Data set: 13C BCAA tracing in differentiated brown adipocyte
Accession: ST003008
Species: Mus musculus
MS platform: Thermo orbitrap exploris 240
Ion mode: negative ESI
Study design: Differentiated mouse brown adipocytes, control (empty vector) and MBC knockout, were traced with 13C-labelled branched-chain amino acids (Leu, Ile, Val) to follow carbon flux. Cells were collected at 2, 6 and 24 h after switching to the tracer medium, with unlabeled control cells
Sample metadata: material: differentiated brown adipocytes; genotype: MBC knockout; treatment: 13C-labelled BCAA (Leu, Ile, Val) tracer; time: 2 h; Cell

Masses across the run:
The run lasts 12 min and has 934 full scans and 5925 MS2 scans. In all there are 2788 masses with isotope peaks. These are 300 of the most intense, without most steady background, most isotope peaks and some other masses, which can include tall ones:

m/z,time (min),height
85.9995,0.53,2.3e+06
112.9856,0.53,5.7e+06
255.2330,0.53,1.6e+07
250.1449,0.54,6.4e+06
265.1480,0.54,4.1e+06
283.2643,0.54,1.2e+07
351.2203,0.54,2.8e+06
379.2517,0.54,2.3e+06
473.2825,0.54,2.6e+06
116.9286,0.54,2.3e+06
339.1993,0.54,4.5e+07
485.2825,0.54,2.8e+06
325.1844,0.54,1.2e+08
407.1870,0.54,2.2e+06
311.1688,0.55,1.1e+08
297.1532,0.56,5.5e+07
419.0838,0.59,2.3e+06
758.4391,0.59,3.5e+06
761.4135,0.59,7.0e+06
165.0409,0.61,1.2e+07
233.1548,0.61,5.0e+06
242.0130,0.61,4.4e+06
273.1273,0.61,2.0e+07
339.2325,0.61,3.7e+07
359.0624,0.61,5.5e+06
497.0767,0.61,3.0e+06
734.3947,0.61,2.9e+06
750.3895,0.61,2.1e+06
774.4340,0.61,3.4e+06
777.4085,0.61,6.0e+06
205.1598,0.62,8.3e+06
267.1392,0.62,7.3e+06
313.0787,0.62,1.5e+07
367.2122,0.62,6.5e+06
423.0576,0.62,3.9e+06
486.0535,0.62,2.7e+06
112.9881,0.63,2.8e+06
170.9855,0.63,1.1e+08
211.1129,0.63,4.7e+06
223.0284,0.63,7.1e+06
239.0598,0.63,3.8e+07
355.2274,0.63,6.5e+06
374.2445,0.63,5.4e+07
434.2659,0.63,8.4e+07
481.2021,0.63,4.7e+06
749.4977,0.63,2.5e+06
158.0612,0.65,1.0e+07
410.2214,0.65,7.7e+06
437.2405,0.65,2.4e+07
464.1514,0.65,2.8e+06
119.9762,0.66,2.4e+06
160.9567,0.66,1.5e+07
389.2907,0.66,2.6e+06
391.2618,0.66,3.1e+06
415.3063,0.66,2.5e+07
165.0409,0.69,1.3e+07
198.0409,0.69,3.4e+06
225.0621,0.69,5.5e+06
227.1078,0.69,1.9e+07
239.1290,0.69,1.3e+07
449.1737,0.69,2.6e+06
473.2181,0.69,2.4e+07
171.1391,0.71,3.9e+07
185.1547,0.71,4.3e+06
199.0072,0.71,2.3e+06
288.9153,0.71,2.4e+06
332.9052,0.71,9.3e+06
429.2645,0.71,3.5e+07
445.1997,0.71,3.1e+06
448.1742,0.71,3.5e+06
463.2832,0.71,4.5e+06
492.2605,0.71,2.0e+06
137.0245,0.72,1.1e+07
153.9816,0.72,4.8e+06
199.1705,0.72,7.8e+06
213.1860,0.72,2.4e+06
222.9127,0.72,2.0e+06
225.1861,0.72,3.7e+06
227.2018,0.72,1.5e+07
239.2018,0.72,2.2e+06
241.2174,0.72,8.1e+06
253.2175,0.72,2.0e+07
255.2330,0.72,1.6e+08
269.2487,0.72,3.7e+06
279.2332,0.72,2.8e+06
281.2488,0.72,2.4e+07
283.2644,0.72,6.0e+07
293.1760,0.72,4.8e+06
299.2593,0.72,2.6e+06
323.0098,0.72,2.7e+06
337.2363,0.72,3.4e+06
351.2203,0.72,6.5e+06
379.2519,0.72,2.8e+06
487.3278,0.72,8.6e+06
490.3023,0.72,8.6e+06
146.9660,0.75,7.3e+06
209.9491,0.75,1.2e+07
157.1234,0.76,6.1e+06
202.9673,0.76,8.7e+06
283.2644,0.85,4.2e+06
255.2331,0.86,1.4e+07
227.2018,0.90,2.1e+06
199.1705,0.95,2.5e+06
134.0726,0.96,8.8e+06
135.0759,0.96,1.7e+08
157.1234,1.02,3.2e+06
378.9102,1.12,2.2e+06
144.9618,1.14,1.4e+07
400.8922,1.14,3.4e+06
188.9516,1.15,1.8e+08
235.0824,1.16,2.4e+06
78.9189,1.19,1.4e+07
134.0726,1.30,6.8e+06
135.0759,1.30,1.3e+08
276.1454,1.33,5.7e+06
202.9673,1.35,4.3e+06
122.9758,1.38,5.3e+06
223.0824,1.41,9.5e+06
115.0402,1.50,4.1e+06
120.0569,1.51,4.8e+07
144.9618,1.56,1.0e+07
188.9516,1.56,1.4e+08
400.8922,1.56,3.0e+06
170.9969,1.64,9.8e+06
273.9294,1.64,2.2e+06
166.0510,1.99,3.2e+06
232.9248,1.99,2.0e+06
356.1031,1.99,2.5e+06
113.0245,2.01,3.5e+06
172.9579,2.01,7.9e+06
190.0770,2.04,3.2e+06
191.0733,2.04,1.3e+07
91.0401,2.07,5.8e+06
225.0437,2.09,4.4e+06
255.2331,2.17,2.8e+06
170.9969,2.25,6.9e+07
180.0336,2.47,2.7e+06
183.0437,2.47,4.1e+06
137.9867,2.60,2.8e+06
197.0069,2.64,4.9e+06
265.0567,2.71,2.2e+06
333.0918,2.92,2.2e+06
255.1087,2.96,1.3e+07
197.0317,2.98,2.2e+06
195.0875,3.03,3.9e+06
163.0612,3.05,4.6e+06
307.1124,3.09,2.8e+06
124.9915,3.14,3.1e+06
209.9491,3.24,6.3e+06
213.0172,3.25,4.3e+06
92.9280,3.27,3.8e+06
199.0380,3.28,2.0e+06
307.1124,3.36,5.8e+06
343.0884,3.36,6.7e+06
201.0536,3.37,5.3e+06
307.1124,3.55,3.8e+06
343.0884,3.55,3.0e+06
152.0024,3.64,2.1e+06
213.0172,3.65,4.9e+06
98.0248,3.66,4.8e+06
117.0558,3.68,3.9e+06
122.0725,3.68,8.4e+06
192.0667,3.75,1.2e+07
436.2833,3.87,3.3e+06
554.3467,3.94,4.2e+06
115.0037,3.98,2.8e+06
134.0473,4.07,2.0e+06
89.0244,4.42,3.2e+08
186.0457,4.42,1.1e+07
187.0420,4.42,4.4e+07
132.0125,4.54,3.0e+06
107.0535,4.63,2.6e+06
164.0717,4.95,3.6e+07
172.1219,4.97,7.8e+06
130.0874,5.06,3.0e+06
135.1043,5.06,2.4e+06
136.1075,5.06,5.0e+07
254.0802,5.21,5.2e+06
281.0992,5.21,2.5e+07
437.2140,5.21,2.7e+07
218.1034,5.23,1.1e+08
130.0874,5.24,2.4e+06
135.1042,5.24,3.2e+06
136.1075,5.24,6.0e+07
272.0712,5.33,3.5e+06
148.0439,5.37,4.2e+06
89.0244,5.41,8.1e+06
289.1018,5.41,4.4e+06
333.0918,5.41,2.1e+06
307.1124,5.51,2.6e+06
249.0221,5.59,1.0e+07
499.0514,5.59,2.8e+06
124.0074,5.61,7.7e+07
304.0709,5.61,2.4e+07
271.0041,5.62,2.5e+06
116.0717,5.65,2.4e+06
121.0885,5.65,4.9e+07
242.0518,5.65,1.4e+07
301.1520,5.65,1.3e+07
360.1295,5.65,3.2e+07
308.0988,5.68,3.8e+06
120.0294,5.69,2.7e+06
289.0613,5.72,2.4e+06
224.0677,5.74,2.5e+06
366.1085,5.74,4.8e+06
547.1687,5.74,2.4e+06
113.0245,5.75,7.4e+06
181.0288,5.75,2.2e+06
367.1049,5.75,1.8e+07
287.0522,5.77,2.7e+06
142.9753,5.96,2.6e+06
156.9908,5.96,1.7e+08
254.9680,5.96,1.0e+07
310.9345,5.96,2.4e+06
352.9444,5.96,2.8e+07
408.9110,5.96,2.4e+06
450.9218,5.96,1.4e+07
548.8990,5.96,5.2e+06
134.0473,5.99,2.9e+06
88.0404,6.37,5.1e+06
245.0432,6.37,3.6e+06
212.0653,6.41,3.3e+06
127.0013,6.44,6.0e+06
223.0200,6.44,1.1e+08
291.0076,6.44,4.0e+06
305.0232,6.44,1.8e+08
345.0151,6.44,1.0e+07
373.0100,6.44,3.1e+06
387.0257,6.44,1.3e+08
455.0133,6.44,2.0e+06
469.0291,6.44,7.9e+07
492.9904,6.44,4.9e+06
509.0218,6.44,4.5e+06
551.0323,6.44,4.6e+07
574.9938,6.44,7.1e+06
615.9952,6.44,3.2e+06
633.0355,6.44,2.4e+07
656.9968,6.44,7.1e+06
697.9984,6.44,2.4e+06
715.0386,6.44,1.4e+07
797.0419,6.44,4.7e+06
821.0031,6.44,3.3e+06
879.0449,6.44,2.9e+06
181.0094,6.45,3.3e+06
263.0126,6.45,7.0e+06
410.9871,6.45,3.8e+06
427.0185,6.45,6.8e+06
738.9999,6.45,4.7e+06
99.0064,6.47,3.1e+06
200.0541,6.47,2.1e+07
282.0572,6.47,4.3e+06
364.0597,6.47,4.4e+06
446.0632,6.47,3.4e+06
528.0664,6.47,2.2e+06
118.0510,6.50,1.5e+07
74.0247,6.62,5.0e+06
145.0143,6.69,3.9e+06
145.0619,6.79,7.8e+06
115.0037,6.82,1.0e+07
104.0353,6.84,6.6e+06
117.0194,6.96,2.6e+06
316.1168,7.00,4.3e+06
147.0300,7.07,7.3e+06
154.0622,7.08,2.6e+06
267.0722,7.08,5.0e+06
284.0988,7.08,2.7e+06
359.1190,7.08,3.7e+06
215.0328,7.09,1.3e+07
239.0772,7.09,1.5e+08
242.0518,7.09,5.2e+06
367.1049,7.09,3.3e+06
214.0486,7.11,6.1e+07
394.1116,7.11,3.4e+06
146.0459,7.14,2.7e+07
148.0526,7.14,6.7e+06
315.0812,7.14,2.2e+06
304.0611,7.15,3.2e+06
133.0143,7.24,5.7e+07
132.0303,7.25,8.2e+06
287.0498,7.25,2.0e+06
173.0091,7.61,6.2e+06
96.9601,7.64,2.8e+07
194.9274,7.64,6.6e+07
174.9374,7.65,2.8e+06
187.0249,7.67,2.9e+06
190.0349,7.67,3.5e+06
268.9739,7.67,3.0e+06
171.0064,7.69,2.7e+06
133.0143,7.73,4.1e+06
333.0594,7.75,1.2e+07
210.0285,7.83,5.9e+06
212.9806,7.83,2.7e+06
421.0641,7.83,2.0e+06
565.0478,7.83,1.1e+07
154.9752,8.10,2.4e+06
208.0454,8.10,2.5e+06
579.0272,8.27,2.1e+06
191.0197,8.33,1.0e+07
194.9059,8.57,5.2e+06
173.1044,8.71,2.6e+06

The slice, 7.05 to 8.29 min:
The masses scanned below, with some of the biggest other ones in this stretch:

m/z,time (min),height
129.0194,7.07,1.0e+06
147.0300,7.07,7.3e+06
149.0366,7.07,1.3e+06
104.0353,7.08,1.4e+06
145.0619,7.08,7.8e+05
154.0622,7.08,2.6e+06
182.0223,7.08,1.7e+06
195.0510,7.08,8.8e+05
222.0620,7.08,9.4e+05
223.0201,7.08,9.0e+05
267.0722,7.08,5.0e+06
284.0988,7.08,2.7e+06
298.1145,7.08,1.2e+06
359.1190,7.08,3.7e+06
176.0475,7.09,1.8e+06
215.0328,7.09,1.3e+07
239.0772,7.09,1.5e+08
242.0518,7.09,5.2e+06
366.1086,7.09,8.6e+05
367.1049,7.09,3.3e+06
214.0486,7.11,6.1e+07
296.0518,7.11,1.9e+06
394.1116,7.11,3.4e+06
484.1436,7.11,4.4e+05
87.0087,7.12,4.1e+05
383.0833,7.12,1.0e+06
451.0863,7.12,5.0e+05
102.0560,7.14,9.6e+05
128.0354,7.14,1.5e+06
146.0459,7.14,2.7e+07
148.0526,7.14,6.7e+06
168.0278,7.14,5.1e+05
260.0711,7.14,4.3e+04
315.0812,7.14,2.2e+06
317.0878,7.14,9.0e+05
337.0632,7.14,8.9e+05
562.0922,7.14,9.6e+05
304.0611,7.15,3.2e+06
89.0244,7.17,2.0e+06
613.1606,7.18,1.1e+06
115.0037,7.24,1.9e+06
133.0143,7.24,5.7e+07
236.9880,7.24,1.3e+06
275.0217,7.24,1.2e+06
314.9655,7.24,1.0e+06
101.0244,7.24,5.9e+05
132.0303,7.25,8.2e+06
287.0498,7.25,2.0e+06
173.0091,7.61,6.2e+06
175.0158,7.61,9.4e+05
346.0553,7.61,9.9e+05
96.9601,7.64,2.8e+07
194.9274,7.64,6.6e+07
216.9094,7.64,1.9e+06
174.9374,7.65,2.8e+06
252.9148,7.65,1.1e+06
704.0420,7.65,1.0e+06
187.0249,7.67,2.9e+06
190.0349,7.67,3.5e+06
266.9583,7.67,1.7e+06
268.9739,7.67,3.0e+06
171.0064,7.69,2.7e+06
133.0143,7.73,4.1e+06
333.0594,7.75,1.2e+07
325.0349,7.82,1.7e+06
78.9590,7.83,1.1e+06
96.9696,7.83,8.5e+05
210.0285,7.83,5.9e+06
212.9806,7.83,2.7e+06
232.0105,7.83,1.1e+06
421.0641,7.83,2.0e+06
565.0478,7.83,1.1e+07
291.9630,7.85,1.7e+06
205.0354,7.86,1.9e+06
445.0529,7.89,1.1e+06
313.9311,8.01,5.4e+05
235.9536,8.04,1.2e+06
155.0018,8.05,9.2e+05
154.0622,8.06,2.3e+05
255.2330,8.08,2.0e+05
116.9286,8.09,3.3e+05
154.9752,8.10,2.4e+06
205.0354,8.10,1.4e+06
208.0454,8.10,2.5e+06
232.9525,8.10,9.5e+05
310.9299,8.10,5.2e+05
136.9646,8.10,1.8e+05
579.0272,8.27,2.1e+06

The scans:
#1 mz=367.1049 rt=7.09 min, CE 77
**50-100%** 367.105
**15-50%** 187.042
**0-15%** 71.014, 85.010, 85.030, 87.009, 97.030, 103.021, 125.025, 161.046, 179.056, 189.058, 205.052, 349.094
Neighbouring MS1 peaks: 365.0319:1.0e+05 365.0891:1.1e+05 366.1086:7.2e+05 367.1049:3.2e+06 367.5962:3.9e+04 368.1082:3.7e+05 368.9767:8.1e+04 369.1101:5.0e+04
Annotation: Mass differences fit H2O to 349.094, C6H10O5 to 205.052, C6H12O6 to 187.042. Small ions: 161.046 C6H9O5-, 125.025 C6H5O3-, 97.030 C5H5O2-, 87.009 C3H3O3-, 85.030 C4H5O2-, 71.014 C3H3O2-.

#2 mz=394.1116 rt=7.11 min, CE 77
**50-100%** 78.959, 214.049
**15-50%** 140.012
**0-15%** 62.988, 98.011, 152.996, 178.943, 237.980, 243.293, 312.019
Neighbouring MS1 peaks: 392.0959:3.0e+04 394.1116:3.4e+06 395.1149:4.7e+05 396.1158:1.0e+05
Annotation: Mass differences fit C6H12O6 to 214.049. Candidate ion formulas, none certain: C11H25NO12P- 0.77. If C11H25NO12P-: peaks explained: 214.049 C5H13NO6P-, 152.996 C3H6O5P-, 140.012 C2H7NO4P-, 78.959 O3P-.

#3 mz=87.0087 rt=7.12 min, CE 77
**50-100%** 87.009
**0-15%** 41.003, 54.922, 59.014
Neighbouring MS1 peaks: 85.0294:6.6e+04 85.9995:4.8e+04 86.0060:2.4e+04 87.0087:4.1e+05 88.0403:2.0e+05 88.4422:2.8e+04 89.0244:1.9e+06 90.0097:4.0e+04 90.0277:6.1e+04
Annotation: The ion is C3H3O3-. Estimated probability 1.00.
Peak assignments: 41.003 C2HO- (loss of CH2O2); 59.014 C2H3O2- (loss of CO); 87.009 C3H3O3- (precursor)

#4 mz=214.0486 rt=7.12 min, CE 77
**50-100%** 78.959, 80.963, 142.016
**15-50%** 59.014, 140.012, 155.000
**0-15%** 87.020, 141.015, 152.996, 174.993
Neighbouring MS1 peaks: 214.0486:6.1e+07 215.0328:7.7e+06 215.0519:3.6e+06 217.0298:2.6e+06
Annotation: The ion is C5H13NO6P-. Estimated probability 0.90.
Peak assignments: 59.014 C2H3O2-; 78.959 O3P-; 140.012 C2H7NO4P- (loss of C3H6O2)

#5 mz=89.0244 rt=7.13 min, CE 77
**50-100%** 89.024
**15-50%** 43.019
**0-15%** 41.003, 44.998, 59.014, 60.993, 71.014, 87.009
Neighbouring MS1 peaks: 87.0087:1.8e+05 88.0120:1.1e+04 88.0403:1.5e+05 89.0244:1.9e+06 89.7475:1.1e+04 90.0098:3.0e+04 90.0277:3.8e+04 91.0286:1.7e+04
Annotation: The ion is C3H5O3-. Estimated probability 1.00.
Peak assignments: 41.003 C2HO- (loss of CH4O2); 43.019 C2H3O- (loss of CH2O2); 59.014 C2H3O2- (loss of CH2O); 71.014 C3H3O2- (loss of H2O); 89.024 C3H5O3- (precursor)

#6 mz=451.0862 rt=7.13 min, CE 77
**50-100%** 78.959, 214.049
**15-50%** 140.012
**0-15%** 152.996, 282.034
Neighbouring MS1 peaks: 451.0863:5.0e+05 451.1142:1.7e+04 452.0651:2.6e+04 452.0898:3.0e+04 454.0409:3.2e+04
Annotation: Elutes with scan 4, and together they fit one molecule, C5H14NO6P, as [M-H]- there and [2M+Na-2H]- here. That would make the ion C10H26N2NaO12P2-.
Peak assignments: 78.959 O3P-

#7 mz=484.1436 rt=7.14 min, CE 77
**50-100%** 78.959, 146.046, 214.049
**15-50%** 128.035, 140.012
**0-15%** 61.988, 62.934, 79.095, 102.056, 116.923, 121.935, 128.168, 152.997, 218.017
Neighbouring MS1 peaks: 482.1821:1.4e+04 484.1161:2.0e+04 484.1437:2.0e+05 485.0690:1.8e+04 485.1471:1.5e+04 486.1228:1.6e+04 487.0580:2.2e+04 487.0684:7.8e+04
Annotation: Small ions: 146.046 C5H8NO4-, 128.035 C5H6NO3-, 102.056 C4H8NO2-.

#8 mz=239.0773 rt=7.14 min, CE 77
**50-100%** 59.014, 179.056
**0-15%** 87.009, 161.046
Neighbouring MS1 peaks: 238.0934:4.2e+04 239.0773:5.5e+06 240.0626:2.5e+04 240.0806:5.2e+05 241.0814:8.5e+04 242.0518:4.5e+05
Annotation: The ion is C8H15O8-. Estimated probability 1.00. Likely class: Organooxygen compounds.
Peak assignments: 59.014 C2H3O2-; 87.009 C3H3O3-; 161.046 C6H9O5- (loss of C2H6O3); 179.056 C6H11O6- (loss of C2H4O2)

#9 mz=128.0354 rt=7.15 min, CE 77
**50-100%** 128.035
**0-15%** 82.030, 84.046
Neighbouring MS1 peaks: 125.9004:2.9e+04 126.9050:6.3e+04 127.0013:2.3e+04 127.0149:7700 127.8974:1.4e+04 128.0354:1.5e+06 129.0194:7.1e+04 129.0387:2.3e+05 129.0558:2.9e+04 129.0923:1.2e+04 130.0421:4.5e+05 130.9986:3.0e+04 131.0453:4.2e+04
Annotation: The ion is C5H6NO3-. Estimated probability 1.00. Likely class: Carboxylic acids and derivatives.
Peak assignments: 82.030 C4H4NO- (loss of CH2O2); 84.046 C4H6NO- (loss of CO2); 128.035 C5H6NO3- (precursor)

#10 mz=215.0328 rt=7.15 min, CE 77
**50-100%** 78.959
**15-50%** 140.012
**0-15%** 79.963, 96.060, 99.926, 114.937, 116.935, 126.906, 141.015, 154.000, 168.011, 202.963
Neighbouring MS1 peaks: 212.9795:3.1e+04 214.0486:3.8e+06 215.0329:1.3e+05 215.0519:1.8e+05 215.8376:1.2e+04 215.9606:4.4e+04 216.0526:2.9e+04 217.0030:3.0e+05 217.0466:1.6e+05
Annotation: Elutes with scan 8, and the two masses fit one molecule, C6H12O6, as [M+CH3COO]- there and [M+Cl]- here. Without that clue: Ion formula probably C5H12O7P-. Estimated probability 0.67. The spectrum may be mixed.
Candidates for C5H13O7P [M-H]-, with the chance of each: 2,3-dihydroxypropyl 2-hydroxyethyl hydrogen phosphate, O=P(O)(OCCO)OCC(O)CO (9%); [2-hydroxy-3-(2-hydroxyethoxy)propyl] dihydrogen phosphate, O=P(O)(O)OCC(O)COCCO (5%); 2-C-Methylerythritol 4-phosphate, CC(O)(CO)C(O)COP(=O)(O)O (4%); none of these (82%)
Peak assignments: 78.959 O3P-

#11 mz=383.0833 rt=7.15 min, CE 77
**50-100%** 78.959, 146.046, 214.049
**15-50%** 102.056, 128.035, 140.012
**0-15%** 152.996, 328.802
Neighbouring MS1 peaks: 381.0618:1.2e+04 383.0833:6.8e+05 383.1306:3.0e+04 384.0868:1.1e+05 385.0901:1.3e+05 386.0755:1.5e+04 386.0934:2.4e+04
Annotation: Small ions: 146.046 C5H8NO4-, 128.035 C5H6NO3-, 102.056 C4H8NO2-.

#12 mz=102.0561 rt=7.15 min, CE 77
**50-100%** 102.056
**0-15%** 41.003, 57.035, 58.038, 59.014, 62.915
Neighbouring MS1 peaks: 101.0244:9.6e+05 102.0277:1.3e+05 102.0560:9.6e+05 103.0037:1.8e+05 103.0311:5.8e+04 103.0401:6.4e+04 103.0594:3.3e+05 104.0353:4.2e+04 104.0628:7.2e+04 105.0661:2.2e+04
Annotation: Small ions: 59.014 C2H3O2-, 57.035 C3H5O-, 41.003 C2HO-.

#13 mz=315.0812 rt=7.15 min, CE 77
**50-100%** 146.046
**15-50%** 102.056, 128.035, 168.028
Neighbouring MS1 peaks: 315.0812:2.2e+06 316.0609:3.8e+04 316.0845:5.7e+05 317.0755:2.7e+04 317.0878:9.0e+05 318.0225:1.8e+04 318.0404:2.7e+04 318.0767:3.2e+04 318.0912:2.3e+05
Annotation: Small ions: 146.046 C5H8NO4-, 128.035 C5H6NO3-, 102.056 C4H8NO2-.

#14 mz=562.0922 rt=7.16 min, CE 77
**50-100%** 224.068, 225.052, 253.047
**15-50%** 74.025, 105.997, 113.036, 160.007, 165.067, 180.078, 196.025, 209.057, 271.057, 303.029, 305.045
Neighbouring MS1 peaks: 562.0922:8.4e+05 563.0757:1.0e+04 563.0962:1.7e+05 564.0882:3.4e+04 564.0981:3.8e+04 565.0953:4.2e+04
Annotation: Small ions: 113.036 C4H5N2O2-, 74.025 C2H4NO2-. Possible markers: 74.025 (glycinate). Candidate ion formulas, none certain: C16H25N3O17P- 0.14; C19H24N5O11S2- 0.11.

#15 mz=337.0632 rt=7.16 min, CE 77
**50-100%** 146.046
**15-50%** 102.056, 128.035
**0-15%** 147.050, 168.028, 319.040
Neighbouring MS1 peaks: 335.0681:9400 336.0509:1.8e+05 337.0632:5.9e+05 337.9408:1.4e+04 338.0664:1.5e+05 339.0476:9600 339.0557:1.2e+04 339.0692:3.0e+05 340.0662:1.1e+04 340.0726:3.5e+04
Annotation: Small ions: 128.035 C5H6NO3-, 102.056 C4H8NO2-. Candidate ion formulas, none certain: C12H18ClN2O5S- 0.23.

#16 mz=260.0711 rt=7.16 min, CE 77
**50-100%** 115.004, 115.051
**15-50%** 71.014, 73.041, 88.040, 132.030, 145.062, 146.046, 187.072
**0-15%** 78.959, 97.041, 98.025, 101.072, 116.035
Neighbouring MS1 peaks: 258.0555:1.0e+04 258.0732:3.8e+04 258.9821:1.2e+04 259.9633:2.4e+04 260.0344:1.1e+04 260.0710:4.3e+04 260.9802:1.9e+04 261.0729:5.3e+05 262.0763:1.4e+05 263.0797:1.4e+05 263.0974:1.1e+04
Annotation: Small ions: 146.046 C5H8NO4-, 145.062 C5H9N2O3-, 116.035 C4H6NO3-, 115.051 C4H7N2O2-, 115.004 C4H3O4-, 101.072 C4H9N2O-, 98.025 C4H4NO2-, 97.041 C4H5N2O-, 88.040 C3H6NO2-, 73.041 C2H5N2O-, 71.014 C3H3O2-.

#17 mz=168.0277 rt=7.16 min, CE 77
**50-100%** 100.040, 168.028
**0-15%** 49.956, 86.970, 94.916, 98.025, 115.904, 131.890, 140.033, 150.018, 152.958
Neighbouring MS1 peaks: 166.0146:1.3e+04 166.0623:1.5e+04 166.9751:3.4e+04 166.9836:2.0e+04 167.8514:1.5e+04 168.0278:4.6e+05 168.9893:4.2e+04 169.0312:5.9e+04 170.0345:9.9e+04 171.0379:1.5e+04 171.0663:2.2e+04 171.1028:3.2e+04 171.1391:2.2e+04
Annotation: Likely glutamic acid, NC(CCC(=O)O)C(=O)O (C5H9NO4, [M+Na-2H]-). This ion alone may not settle the call. Estimated probability 0.84.
Peak assignments: 98.025 C4H4NO2- (loss of CH3NaO2); 100.040 C4H6NO2- (loss of CHNaO2); 140.033 C4H7NNaO3- (loss of CO); 150.018 C5H5NNaO3- (loss of H2O); 168.028 C5H7NNaO4- (precursor)

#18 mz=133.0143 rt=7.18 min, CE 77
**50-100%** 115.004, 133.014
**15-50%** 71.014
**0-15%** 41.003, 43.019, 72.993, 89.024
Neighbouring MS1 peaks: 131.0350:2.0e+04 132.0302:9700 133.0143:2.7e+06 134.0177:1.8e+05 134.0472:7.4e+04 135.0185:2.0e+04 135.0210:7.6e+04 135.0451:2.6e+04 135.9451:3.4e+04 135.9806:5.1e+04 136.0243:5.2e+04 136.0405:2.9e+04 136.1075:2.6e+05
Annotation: [M-H]-, C4H6O5, OC(CC(=O)O)C(=O)O, Malic acid [level 2].
Peak assignments: 41.003 C2HO- (loss of C2H4O4); 43.019 C2H3O- (loss of C2H2O4); 71.014 C3H3O2- (loss of CH2O3); 72.993 C2HO3- (loss of C2H4O2); 89.024 C3H5O3- (loss of CO2); 115.004 C4H3O4- (loss of H2O); 133.014 C4H5O5- (precursor)

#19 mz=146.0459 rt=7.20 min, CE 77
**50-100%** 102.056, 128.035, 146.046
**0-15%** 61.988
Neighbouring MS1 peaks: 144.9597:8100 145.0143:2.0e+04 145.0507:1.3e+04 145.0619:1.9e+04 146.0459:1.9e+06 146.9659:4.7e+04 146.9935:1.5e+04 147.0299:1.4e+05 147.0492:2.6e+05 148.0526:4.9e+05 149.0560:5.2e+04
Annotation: Appears at about the same time as scan 17, and the two masses fit one molecule, C5H9NO4, as [M+Na-2H]- there and [M-H]- here. The ion is then C5H8NO4-.
Peak assignments: 102.056 C4H8NO2- (loss of CO2); 128.035 C5H6NO3- (loss of H2O); 146.046 C5H8NO4- (precursor)

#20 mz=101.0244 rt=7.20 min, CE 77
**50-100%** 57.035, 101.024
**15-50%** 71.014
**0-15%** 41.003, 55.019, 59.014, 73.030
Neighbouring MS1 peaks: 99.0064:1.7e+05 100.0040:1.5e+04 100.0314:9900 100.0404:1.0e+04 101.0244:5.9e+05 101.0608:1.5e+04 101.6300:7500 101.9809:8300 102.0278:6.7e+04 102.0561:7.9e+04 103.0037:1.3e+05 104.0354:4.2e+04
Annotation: The ion is C4H5O3-. Estimated probability 1.00.
Peak assignments: 41.003 C2HO- (loss of C2H4O2); 55.019 C3H3O- (loss of CH2O2); 57.035 C3H5O- (loss of CO2); 59.014 C2H3O2- (loss of C2H2O); 71.014 C3H3O2- (loss of CH2O); 73.030 C3H5O2- (loss of CO); 101.024 C4H5O3- (precursor)

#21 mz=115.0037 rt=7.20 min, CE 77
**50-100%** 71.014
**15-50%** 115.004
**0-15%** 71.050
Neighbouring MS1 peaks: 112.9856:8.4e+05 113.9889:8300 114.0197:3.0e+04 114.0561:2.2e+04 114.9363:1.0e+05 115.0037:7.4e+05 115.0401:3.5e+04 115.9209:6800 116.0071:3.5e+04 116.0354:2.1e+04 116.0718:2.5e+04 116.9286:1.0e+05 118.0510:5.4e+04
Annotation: Appears at about the same time as scan 18, and together they fit one molecule, C4H6O5, as [M-H]- there and [M-H-H2O]- here. That would make the ion C4H3O4-.
Peak assignments: 71.014 C3H3O2- (loss of CO2); 115.004 C4H3O4- (precursor)

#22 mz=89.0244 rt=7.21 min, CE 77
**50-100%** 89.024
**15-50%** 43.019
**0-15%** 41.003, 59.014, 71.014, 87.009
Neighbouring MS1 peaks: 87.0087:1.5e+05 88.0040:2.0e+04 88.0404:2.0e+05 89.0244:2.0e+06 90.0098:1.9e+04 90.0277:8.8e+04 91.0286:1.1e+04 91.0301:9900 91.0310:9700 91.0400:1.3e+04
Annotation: The ion is C3H5O3-. May be an in-source fragment. Estimated probability 1.00.
Peak assignments: 41.003 C2HO- (loss of CH4O2); 43.019 C2H3O- (loss of CH2O2); 59.014 C2H3O2- (loss of CH2O); 71.014 C3H3O2- (loss of H2O); 89.024 C3H5O3- (precursor)

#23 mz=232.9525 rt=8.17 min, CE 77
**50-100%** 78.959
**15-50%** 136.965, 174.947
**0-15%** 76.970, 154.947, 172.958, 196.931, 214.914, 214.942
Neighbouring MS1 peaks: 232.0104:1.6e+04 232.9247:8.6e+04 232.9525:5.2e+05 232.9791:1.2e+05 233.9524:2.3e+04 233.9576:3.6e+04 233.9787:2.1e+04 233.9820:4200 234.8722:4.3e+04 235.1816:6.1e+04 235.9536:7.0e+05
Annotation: Reads as inorganic or metal-containing ion. Estimated probability 0.80.

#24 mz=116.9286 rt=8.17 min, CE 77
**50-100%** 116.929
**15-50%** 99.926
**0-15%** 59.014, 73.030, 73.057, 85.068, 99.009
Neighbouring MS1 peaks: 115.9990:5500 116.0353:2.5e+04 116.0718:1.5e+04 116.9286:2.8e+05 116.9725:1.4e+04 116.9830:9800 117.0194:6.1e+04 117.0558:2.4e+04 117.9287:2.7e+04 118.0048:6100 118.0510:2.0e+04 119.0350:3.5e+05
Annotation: No confident match or formula.

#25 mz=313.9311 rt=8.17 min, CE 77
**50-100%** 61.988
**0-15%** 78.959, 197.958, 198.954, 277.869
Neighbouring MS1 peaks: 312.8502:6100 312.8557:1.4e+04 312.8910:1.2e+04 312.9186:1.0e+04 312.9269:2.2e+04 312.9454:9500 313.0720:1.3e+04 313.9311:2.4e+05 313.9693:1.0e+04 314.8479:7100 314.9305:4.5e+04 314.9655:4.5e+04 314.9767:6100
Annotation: Reads as inorganic or metal-containing ion. A better scan would help confirm this. Estimated probability 0.78.

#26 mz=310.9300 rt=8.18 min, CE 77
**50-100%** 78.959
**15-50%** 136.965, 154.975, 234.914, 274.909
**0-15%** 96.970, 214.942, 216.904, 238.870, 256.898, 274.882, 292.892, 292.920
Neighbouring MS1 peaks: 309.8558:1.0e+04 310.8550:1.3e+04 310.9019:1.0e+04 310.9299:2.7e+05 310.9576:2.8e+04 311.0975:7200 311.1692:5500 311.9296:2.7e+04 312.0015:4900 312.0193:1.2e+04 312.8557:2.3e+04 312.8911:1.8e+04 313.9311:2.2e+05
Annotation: Reads as inorganic or metal-containing ion. Estimated probability 0.80.

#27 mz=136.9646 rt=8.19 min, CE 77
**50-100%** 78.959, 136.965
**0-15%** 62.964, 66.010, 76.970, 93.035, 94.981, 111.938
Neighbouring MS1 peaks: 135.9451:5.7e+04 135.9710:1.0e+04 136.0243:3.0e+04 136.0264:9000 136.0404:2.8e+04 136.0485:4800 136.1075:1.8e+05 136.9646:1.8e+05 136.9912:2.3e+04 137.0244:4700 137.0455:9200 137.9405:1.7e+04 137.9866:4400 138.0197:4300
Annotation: Ion formula probably C2H2O5P-. Estimated probability 0.72.
Candidates for C2H3O5P [M-H]-, with the chance of each: O=C1COP(=O)(O)O1 (in silico) (11%); none of these (89%)
Peak assignments: 78.959 O3P- (loss of C2H2O2); 136.965 C2H2O5P- (precursor)

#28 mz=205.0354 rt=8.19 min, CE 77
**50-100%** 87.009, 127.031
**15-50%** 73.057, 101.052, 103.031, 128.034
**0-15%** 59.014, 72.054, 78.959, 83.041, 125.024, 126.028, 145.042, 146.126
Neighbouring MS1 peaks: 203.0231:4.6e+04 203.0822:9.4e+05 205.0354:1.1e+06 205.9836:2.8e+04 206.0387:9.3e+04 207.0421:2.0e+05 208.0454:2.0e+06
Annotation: The ion is C7H9O7-. A better scan would help confirm this. Some main peaks are unassigned, so the spectrum may be mixed.

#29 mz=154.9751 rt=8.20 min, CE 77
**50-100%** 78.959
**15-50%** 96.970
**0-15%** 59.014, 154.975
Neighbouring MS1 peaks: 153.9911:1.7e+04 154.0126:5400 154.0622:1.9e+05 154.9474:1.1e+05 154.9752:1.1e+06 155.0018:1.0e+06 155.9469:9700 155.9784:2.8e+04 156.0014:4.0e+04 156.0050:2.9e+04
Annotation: Likely 2-Phosphoglycolic Acid, O=C(O)COP(=O)(O)O (C2H5O6P, [M-H]-). Estimated probability 0.82. The spectrum may be mixed.
Candidates for C2H5O6P [M-H]-, with the chance of each: 2-Phosphoglycolic Acid, O=C(O)COP(=O)(O)O (82%); none of these (18%)
Peak assignments: 59.014 C2H3O2- acetate or sugar cross-ring ion; 78.959 O3P- metaphosphate; 96.970 H2O4P- dihydrogen phosphate; 154.975 C2H4O6P- (precursor)

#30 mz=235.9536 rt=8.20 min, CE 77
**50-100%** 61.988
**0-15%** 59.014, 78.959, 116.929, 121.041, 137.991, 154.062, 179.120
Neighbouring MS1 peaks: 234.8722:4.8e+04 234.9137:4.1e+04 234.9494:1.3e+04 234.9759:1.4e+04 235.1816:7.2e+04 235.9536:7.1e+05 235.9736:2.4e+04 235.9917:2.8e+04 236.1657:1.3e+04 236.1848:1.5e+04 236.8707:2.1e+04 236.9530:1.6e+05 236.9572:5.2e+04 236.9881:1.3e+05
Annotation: Unassigned.

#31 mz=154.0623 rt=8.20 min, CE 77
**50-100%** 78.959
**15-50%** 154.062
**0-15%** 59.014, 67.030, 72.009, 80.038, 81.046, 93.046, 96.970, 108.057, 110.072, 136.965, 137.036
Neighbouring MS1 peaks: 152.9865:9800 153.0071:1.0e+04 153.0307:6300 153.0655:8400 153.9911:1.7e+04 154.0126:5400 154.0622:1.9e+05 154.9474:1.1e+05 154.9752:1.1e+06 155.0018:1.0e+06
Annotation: The ion is C6H8N3O2-. Some main peaks are unassigned, so the spectrum may be mixed.

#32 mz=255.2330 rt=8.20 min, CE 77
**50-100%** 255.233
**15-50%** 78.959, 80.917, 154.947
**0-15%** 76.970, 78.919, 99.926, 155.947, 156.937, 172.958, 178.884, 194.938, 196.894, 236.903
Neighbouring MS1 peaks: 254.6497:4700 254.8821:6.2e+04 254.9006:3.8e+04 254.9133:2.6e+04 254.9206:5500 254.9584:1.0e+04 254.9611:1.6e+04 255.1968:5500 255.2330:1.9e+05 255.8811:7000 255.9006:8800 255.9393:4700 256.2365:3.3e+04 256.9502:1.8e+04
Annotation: Ion formula probably C16H31O2-. Some main peaks are unassigned, so the spectrum may be mixed. The spectrum may be mixed.

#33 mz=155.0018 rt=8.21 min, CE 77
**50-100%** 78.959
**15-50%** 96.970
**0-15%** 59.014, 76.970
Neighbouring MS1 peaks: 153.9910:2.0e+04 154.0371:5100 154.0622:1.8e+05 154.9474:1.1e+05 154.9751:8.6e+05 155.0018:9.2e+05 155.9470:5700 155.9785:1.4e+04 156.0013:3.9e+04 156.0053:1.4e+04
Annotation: Reads as inorganic or metal-containing ion. Estimated probability 0.80. The spectrum may be mixed.

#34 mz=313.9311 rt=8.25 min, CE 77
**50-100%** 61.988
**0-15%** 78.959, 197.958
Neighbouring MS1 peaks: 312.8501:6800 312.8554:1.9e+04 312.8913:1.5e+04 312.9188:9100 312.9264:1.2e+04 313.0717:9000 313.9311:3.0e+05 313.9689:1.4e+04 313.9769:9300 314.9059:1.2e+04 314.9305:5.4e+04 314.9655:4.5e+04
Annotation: Reads as inorganic or metal-containing ion. A better scan would help confirm this. Estimated probability 0.78.

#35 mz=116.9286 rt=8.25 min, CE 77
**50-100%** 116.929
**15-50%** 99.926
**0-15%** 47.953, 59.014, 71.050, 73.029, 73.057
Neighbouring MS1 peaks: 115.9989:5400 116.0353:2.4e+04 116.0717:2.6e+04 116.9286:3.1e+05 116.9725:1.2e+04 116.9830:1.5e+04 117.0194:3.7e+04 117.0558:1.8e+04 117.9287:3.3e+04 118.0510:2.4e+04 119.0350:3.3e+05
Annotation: Unassigned.

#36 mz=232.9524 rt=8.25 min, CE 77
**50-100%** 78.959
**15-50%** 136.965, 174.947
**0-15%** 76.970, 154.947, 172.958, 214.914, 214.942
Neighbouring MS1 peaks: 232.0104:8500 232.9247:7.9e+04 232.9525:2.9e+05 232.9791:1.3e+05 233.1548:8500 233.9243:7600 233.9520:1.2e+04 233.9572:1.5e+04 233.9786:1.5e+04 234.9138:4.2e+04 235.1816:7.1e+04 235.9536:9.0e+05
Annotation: Reads as inorganic or metal-containing ion. Estimated probability 0.80.

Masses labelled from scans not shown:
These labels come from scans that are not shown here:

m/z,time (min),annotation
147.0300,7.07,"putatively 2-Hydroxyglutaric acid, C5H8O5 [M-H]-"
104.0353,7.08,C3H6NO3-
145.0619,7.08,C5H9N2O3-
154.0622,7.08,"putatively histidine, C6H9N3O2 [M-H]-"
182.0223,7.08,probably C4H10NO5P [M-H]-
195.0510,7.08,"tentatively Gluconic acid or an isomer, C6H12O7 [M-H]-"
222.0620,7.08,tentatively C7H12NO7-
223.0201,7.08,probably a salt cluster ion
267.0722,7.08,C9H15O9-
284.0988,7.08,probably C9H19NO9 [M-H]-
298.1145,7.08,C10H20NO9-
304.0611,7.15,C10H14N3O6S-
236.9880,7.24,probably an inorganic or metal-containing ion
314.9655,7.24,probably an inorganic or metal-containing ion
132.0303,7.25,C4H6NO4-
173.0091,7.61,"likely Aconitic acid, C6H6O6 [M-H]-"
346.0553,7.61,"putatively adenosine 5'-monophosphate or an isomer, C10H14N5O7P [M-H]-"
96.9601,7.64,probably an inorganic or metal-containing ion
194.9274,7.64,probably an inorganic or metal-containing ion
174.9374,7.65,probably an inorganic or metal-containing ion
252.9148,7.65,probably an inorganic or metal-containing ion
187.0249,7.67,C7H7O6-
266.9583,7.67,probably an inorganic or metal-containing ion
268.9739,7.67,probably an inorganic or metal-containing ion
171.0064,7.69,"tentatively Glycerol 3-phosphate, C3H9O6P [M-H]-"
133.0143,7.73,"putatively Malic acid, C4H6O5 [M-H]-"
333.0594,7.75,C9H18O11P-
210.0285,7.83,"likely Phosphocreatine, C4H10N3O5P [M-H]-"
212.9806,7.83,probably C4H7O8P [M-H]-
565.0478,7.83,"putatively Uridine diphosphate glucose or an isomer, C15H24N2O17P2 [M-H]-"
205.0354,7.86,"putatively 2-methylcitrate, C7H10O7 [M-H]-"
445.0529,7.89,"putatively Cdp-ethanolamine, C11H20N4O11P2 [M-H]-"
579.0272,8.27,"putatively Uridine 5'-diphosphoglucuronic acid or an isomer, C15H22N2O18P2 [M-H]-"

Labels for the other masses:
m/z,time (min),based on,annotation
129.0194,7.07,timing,probably [M-H-H2O]- of the molecule that gives 147.0300 (putatively 2-Hydroxyglutaric acid)
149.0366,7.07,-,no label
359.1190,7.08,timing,probably [2M-H]- of the molecule that gives 239.0772 (C6H12O6)
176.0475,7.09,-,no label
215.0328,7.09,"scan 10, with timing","tentatively C5H12O7P- (the spectrum may be mixed), though it may just be [M+Cl]- of the molecule that gives 239.0772 (C6H12O6)"
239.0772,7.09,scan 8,"C8H15O8-, which with 242.0518 and 359.1190 fits [M+CH3COO]- of C6H12O6"
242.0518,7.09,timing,probably [M+NO3]- of the molecule that gives 239.0772 (C6H12O6)
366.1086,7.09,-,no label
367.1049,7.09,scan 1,no label
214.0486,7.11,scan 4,"C5H13NO6P-, which with 296.0518 and 451.0863 fits [M-H]- of C5H14NO6P"
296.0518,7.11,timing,probably [M-H+CH3COONa]- of the molecule that gives 214.0486 (C5H14NO6P)
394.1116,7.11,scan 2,no label
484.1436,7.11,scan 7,no label
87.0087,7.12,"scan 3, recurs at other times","C3H3O3- (perhaps background, or a peak's tail)"
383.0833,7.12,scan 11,no label
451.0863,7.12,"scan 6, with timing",probably [2M+Na-2H]- of the molecule that gives 214.0486 (C5H14NO6P)
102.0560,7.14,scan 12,no label
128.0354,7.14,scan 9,C5H6NO3-
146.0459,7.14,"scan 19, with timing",probably [M-H]- of the molecule that gives 168.0278 (likely glutamic acid)
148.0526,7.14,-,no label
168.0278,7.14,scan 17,"likely glutamic acid, C5H9NO4 [M+Na-2H]-"
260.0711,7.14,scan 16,no label
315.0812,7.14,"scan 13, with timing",probably [2M+Na-2H]- of the molecule that gives 168.0278 (likely glutamic acid)
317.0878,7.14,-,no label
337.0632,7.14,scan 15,no label
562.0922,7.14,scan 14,no label
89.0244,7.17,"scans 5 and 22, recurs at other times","C3H5O3- (perhaps background, or a peak's tail)"
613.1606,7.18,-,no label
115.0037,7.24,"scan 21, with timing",probably [M-H-H2O]- of the molecule that gives 133.0143 (putatively Malic acid)
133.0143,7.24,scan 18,"putatively Malic acid, C4H6O5 [M-H]-"
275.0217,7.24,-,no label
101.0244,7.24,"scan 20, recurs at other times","C4H5O3- (perhaps background, or a peak's tail)"
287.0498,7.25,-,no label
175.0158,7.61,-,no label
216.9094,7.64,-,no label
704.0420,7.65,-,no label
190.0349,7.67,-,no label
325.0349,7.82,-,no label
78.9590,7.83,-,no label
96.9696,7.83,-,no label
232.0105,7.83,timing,probably [M+Na-2H]- of the molecule that gives 210.0285 (likely Phosphocreatine)
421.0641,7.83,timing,probably [2M-H]- of the molecule that gives 210.0285 (likely Phosphocreatine)
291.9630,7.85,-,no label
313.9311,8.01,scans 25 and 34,probably an inorganic or metal-containing ion
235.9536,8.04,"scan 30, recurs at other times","no label (perhaps background, or a peak's tail)"
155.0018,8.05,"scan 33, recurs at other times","probably an inorganic or metal-containing ion (perhaps background, or a peak's tail)"
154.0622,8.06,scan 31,probably C6H8N3O2- (the spectrum may be mixed)
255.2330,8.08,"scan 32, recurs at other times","tentatively C16H31O2- (the spectrum may be mixed) (perhaps background, or a peak's tail)"
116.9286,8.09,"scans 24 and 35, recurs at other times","no label (perhaps background, or a peak's tail)"
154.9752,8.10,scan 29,"likely 2-Phosphoglycolic Acid, C2H5O6P [M-H]- (the spectrum may be mixed)"
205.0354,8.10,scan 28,probably C7H9O7- (the spectrum may be mixed)
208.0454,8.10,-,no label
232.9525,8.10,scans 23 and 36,probably an inorganic or metal-containing ion
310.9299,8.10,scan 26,probably an inorganic or metal-containing ion
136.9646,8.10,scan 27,tentatively C2H2O5P-

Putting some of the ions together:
- At 7.07 min, 2 masses probably come from one molecule, putatively 2-Hydroxyglutaric acid (C5H8O5): 147.0300 [M-H]- and 129.0194 [M-H-H2O]-.
- At 7.09 min, 3 masses probably come from one molecule, C6H12O6: 239.0772 [M+CH3COO]-, 242.0518 [M+NO3]- and 359.1190 [2M-H]-.
- At 7.11 min, 3 masses probably come from one molecule, C5H14NO6P: 214.0486 [M-H]-, 296.0518 [M-H+CH3COONa]- and 451.0863 [2M+Na-2H]-.
- At 7.14 min, 3 masses probably come from one molecule, likely glutamic acid (C5H9NO4): 168.0278 [M+Na-2H]-, 146.0459 [M-H]- and 315.0812 [2M+Na-2H]-.
- At 7.24 min, 2 masses probably come from one molecule, putatively Malic acid (C4H6O5): 133.0143 [M-H]- and 115.0037 [M-H-H2O]-.
- At 7.83 min, 3 masses probably come from one molecule, likely Phosphocreatine (C4H10N3O5P): 210.0285 [M-H]-, 232.0105 [M+Na-2H]- and 421.0641 [2M-H]-.